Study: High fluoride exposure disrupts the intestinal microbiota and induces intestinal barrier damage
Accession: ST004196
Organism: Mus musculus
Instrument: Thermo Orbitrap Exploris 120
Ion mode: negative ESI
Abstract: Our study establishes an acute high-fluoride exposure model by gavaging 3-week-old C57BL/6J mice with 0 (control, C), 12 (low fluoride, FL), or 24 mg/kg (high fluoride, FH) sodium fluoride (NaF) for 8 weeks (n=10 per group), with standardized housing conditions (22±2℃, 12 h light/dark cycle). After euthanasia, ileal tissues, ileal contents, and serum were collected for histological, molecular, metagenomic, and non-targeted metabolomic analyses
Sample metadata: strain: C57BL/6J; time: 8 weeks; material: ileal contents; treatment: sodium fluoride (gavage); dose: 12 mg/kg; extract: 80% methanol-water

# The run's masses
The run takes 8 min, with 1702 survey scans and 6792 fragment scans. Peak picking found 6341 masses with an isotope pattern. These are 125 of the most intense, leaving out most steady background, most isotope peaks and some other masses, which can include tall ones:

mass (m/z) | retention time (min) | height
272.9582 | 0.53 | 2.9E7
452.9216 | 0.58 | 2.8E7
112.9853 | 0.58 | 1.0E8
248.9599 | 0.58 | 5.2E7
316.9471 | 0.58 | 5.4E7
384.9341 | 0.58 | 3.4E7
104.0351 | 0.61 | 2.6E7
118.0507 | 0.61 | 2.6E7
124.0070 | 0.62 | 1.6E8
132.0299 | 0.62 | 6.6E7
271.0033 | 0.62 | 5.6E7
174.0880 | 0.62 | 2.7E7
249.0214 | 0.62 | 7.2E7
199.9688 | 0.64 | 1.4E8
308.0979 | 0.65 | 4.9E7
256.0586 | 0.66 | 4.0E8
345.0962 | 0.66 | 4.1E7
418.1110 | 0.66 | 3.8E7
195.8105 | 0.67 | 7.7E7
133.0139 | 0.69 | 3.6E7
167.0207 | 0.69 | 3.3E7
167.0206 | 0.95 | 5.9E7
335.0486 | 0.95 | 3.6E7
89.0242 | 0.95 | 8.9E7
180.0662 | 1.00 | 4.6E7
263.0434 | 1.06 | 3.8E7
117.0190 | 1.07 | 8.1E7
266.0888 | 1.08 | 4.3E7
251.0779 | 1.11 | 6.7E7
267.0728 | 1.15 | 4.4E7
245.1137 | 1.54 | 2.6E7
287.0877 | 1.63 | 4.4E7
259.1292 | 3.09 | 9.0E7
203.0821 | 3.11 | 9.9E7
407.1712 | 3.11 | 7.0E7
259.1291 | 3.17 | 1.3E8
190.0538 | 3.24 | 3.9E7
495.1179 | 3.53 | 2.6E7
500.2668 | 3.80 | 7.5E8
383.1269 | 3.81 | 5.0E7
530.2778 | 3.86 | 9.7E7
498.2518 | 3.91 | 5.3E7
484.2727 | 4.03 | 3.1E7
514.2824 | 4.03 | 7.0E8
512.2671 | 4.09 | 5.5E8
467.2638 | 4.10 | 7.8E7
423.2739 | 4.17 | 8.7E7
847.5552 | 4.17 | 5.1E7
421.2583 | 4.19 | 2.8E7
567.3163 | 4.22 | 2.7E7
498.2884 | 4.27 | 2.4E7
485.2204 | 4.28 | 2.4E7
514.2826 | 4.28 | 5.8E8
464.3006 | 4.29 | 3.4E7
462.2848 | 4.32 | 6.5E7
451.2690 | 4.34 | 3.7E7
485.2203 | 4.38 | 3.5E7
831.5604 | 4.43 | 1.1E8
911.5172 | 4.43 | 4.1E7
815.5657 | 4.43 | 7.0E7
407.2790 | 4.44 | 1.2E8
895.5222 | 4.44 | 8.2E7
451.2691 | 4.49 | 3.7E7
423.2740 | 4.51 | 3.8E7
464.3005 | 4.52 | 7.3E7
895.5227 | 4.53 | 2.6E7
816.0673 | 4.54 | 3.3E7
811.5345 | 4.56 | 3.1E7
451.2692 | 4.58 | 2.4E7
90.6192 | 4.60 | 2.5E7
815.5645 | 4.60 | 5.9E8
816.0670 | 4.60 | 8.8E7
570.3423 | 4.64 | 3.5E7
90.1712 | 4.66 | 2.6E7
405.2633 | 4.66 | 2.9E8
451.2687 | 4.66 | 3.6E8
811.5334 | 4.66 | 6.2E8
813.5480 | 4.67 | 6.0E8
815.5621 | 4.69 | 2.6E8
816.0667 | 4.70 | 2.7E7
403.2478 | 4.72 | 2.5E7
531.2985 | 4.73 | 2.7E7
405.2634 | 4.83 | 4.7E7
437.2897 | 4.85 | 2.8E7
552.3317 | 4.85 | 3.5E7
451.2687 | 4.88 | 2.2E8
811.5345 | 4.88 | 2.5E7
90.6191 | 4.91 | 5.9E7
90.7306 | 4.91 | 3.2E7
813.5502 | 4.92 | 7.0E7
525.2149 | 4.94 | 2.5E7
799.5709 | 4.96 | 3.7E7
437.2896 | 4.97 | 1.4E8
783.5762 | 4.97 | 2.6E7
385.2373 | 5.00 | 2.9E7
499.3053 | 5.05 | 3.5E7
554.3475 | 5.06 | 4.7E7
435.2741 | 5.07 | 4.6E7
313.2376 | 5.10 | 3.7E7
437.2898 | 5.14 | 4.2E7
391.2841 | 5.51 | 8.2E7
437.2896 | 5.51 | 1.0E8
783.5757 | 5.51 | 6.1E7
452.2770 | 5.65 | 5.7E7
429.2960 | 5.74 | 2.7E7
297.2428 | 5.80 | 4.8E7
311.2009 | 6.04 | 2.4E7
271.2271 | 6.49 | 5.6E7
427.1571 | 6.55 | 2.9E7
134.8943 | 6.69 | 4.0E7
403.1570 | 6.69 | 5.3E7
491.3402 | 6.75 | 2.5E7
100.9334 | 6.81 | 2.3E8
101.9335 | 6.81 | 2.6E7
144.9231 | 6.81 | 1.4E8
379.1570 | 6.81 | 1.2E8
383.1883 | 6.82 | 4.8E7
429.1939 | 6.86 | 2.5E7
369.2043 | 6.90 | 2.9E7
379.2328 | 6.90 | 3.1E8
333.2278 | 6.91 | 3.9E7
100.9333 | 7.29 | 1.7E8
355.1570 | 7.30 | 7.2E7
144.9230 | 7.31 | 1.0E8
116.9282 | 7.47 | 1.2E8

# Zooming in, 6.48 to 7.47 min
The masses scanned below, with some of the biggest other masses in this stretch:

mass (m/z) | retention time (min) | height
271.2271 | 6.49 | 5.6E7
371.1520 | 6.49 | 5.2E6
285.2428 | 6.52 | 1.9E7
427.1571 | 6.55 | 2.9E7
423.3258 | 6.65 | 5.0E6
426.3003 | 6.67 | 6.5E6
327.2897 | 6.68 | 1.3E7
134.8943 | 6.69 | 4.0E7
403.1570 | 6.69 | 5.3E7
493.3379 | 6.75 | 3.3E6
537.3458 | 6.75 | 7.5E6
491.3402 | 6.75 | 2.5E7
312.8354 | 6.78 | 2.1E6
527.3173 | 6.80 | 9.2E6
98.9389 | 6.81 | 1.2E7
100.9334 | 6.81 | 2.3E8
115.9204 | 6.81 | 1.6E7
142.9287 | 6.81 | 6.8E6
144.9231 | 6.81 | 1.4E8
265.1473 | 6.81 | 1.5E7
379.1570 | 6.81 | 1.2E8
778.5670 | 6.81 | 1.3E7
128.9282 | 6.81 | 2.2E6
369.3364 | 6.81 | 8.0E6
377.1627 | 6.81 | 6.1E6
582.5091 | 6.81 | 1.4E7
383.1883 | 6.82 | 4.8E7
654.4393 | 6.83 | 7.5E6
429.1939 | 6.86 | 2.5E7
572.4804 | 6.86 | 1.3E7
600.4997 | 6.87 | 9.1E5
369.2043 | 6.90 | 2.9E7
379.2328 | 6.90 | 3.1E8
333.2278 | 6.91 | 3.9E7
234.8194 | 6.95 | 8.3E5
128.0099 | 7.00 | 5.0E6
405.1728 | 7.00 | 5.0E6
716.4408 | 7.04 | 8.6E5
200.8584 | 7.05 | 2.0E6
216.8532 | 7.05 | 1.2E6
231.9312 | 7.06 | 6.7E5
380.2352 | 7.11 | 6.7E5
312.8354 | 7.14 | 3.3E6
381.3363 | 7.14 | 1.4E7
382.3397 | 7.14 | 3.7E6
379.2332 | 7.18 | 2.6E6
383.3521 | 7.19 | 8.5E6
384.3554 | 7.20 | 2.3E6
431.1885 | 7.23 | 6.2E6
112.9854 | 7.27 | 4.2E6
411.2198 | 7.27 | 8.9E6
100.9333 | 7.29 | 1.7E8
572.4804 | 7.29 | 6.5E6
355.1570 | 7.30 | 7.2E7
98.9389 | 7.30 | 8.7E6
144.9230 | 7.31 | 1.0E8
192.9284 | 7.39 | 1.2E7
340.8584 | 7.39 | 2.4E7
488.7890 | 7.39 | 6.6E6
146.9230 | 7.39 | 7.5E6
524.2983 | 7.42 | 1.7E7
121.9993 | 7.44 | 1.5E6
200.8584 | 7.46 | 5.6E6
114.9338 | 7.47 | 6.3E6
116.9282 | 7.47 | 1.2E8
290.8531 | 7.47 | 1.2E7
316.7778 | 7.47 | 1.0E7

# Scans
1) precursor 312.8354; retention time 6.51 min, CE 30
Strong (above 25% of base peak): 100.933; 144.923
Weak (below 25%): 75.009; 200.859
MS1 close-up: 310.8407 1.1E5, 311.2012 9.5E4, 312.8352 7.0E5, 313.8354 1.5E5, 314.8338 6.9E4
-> Reads as inorganic or metal-containing ion. Estimated probability 0.80.

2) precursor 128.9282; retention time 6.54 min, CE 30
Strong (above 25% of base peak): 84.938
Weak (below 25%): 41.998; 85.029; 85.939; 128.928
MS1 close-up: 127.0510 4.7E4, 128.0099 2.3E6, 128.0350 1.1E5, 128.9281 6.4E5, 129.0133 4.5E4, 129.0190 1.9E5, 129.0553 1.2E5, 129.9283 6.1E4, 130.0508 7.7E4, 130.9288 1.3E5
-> Reads as inorganic or metal-containing ion. Estimated probability 0.80.

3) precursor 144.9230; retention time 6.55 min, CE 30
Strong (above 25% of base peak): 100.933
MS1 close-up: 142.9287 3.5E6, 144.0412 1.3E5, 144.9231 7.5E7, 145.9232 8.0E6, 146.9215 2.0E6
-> Reads as inorganic or metal-containing ion. This scan alone may not settle the call. Estimated probability 0.78.

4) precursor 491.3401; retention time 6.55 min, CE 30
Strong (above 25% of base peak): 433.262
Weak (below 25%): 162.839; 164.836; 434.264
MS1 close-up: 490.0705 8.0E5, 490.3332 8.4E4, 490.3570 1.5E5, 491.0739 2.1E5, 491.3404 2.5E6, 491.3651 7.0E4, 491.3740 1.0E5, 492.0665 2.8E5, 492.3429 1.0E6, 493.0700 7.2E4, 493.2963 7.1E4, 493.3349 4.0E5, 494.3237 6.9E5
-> Formula candidates: C26H51O6S- 0.19. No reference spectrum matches.

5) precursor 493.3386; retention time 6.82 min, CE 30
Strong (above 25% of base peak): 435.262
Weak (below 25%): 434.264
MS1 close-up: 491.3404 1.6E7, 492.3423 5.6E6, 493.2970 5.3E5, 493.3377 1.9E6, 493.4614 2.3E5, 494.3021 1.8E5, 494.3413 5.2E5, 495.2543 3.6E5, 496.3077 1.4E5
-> Mass differences fit C3H9N to 434.264. Formula candidates: C26H45N4O5- 0.82. If right, neutral C26H46N4O5, [M-H]-. If C26H45N4O5-: peaks explained: 435.262 C22H35N4O5-, 434.264 C23H36N3O5-. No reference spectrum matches.

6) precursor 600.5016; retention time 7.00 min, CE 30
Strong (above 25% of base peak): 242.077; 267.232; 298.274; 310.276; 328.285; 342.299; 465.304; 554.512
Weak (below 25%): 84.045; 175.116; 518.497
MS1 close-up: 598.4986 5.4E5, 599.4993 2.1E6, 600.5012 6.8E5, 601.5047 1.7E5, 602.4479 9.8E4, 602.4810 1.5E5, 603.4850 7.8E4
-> Tentative composition C35H68NO6-. The selected precursor is its M+2 isotope peak.

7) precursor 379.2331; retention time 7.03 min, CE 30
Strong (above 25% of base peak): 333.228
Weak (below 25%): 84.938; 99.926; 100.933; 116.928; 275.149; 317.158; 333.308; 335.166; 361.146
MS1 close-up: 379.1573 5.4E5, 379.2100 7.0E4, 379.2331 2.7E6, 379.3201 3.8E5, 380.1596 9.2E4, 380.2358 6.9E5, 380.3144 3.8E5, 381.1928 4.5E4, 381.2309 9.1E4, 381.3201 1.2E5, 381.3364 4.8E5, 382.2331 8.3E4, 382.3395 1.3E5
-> Tentative composition C18H35O8-. Another ion of the same compound would help confirm this. Estimated probability 0.80.
Assigned peaks:
- 333.228 C17H33O6- loss of CH2O2
- 275.149 C13H23O6-

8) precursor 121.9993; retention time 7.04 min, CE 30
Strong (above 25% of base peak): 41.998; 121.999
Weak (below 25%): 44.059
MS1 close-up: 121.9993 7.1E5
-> Tentative composition C4N3O2-. This scan alone may not settle the call.

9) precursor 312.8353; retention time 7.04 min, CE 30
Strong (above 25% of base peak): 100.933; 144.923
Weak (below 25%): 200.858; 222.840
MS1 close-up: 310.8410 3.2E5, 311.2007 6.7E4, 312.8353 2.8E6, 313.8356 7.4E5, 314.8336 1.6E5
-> Reads as inorganic or metal-containing ion. Estimated probability 0.80.

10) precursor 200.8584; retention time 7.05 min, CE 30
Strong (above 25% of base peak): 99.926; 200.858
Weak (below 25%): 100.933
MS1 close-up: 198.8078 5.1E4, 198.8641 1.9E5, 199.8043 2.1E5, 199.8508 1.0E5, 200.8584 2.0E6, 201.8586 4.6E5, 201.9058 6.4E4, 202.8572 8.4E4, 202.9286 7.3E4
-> Reads as inorganic or metal-containing ion. This scan alone may not settle the call. Estimated probability 0.63.

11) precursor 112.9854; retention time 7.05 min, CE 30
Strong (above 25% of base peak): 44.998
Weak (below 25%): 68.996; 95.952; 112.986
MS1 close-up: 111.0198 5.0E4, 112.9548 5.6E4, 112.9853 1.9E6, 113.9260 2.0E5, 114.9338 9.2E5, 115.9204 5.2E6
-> Tentative composition C2F3O2-. Much of the strong signal is not assigned to this ion.

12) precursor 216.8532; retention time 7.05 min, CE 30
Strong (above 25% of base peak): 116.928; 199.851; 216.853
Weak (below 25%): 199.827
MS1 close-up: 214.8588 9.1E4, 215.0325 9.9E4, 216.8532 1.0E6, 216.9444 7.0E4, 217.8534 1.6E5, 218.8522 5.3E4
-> Reads as inorganic or metal-containing ion. Estimated probability 0.80.

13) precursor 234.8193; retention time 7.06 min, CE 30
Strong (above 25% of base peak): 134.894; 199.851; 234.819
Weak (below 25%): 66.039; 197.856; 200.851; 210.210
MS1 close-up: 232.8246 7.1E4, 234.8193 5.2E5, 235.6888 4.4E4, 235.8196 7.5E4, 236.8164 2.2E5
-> Reads as inorganic or metal-containing ion. Estimated probability 0.80.

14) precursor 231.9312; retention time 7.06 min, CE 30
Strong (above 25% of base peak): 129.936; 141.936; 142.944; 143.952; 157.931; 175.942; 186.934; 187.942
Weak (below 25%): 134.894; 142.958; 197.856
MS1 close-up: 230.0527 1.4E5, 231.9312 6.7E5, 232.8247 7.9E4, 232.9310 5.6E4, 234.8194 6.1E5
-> Reads as inorganic or metal-containing ion. Estimated probability 0.80.

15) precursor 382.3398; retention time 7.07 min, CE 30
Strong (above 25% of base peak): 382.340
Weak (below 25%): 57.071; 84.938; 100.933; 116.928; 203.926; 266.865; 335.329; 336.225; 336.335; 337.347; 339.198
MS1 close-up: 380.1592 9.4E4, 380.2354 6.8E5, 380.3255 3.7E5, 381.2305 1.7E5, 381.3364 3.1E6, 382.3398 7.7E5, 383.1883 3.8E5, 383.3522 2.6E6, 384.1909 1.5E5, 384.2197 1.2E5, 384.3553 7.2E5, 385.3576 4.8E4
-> Tentative composition C24H45O3-. The selected precursor is its M+1 isotope peak.

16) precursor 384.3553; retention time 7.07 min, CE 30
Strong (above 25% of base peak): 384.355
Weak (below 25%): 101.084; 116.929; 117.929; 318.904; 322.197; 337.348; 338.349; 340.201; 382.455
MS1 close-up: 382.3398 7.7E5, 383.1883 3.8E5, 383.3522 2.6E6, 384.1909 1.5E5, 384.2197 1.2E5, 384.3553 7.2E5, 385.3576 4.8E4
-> Ion formula C24H47O3-; adduct and structure open. The selected precursor is its M+1 isotope peak.

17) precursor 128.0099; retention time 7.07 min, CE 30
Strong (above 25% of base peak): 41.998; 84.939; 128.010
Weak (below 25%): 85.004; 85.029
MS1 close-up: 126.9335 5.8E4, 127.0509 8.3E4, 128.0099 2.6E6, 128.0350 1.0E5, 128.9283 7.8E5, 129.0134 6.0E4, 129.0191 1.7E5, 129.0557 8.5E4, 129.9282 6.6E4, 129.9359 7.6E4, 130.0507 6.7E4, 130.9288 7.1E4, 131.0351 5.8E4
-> Ion formula C3H2N3O3-; adduct and structure open. Estimated probability 1.00.
Assigned peaks:
- 128.010 C3H2N3O3- (precursor)
- 85.004 C2HN2O2- loss of HNCO
- 41.998 CNO- loss of C2H2N2O2

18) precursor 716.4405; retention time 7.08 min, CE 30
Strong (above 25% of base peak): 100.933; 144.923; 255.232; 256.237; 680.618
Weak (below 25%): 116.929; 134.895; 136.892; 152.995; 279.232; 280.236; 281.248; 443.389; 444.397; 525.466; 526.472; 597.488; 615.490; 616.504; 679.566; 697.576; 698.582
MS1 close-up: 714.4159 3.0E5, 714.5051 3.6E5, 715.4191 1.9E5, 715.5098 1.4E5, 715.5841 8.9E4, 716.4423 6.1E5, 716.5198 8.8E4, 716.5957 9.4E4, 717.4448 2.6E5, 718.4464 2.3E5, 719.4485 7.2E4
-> Formula: undetermined. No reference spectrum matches.

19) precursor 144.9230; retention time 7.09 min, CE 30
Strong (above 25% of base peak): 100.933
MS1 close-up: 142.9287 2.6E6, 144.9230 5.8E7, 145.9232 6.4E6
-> Reads as inorganic or metal-containing ion. This scan alone may not settle the call. Estimated probability 0.78.

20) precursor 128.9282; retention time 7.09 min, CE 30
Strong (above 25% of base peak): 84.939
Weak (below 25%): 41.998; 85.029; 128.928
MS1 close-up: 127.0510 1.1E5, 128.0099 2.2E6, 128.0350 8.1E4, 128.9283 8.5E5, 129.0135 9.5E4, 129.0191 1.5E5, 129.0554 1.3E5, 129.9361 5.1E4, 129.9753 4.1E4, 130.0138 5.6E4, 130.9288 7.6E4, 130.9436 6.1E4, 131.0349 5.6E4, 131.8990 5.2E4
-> Reads as inorganic or metal-containing ion. Estimated probability 0.80.

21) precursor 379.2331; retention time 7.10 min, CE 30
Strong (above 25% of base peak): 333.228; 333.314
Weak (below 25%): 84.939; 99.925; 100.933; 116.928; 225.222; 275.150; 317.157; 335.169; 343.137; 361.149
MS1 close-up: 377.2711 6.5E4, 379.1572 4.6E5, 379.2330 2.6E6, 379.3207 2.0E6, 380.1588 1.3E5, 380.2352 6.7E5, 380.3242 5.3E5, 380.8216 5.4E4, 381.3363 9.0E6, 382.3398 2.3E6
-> Tentative composition C18H35O8-. Another ion of the same compound would help confirm this. Estimated probability 0.78.
Assigned peaks:
- 333.228 C17H33O6- loss of CH2O2
- 275.150 C13H23O6-
- 225.222 C15H29O-

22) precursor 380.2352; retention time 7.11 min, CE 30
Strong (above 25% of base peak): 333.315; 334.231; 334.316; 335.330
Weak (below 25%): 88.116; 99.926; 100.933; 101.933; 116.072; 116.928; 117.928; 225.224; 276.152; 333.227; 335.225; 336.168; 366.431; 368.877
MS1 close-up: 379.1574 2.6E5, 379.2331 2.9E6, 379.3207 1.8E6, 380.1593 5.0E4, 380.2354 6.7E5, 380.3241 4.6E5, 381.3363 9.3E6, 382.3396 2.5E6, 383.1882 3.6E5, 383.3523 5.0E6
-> Mass differences fit CH2O2 to 334.231. Formula: undetermined. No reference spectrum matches.

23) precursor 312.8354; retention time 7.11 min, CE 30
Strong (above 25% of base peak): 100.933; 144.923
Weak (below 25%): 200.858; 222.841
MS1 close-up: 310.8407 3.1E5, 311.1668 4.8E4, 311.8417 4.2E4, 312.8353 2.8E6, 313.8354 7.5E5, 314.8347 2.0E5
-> Reads as inorganic or metal-containing ion. Estimated probability 0.80.

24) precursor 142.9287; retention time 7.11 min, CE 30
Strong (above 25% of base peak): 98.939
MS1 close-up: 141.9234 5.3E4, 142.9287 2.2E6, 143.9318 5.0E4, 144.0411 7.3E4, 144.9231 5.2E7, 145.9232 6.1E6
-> Reads as inorganic or metal-containing ion. This scan alone may not settle the call. Estimated probability 0.76.

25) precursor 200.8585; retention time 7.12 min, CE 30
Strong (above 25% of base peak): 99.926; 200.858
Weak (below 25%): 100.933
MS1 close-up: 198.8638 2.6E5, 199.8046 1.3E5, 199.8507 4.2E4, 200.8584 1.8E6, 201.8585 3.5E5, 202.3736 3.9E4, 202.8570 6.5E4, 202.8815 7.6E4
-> Reads as inorganic or metal-containing ion. This scan alone may not settle the call. Estimated probability 0.78.

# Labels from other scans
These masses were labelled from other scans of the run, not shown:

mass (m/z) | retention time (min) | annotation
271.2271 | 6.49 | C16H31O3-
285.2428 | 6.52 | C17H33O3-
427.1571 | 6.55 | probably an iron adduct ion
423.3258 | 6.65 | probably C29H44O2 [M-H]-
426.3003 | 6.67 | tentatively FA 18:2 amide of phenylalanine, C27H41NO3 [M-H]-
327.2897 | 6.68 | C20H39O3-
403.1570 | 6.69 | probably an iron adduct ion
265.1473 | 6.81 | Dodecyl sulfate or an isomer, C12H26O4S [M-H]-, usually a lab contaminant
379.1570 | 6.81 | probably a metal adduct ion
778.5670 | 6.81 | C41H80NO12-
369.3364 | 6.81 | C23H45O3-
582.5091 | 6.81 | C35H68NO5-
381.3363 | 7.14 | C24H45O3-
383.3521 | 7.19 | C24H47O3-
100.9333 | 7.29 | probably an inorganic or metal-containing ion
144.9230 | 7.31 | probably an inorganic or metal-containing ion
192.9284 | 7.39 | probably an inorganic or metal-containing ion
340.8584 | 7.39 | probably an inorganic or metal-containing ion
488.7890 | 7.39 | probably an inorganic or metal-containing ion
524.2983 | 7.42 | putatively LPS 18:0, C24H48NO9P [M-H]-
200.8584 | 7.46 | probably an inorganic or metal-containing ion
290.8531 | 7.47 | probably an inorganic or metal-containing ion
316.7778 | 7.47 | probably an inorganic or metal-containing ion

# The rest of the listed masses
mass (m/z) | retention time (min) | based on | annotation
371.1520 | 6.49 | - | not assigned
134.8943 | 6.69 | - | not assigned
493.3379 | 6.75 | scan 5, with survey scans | probably an isotope peak of 491.3402
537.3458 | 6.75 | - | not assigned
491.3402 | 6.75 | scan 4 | not assigned
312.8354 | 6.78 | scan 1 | probably an inorganic or metal-containing ion
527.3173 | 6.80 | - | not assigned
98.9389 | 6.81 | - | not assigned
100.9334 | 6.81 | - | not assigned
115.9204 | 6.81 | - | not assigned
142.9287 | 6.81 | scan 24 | probably an inorganic or metal-containing ion
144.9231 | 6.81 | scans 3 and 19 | probably an inorganic or metal-containing ion
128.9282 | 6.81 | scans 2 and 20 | probably an inorganic or metal-containing ion
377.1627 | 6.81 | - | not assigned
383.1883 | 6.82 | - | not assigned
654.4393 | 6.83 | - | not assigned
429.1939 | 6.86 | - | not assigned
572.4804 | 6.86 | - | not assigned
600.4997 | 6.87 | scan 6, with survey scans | probably an isotope peak of 599.4993
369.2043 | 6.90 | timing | probably [M+Cl]- of the molecule that gives 379.2328 (tentatively C17H34O6)
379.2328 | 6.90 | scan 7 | tentatively C18H35O8-, which with 333.2278 and 369.2043 fits [M+HCOO]- of C17H34O6
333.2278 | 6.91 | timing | probably [M-H]- of the molecule that gives 379.2328 (tentatively C17H34O6)
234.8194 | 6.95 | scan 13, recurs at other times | probably an inorganic or metal-containing ion (perhaps background, or a peak's tail)
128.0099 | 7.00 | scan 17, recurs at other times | C3H2N3O3- (perhaps background, or a peak's tail)
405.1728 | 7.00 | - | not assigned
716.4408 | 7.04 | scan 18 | not assigned
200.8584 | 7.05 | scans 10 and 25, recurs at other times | probably an inorganic or metal-containing ion (perhaps background, or a peak's tail)
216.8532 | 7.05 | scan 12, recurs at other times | probably an inorganic or metal-containing ion (perhaps background, or a peak's tail)
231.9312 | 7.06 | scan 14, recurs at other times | probably an inorganic or metal-containing ion (perhaps background, or a peak's tail)
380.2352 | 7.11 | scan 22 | not assigned
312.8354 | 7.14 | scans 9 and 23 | probably an inorganic or metal-containing ion
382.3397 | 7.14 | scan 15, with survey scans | probably an isotope peak of 381.3363
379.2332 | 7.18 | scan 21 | tentatively C18H35O8-
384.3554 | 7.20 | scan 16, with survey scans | probably an isotope peak of 383.3521
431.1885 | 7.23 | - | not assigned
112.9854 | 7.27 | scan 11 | tentatively C2F3O2- (the spectrum may be mixed)
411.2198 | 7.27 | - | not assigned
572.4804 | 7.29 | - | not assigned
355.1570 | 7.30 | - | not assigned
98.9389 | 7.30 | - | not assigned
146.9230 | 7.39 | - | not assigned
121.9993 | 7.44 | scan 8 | tentatively C4N3O2-
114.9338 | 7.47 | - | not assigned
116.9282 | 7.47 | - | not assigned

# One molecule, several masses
- At 6.90 min, 3 masses probably come from one molecule, C17H34O6: 379.2328 [M+HCOO]-, 333.2278 [M-H]- and 369.2043 [M+Cl]-.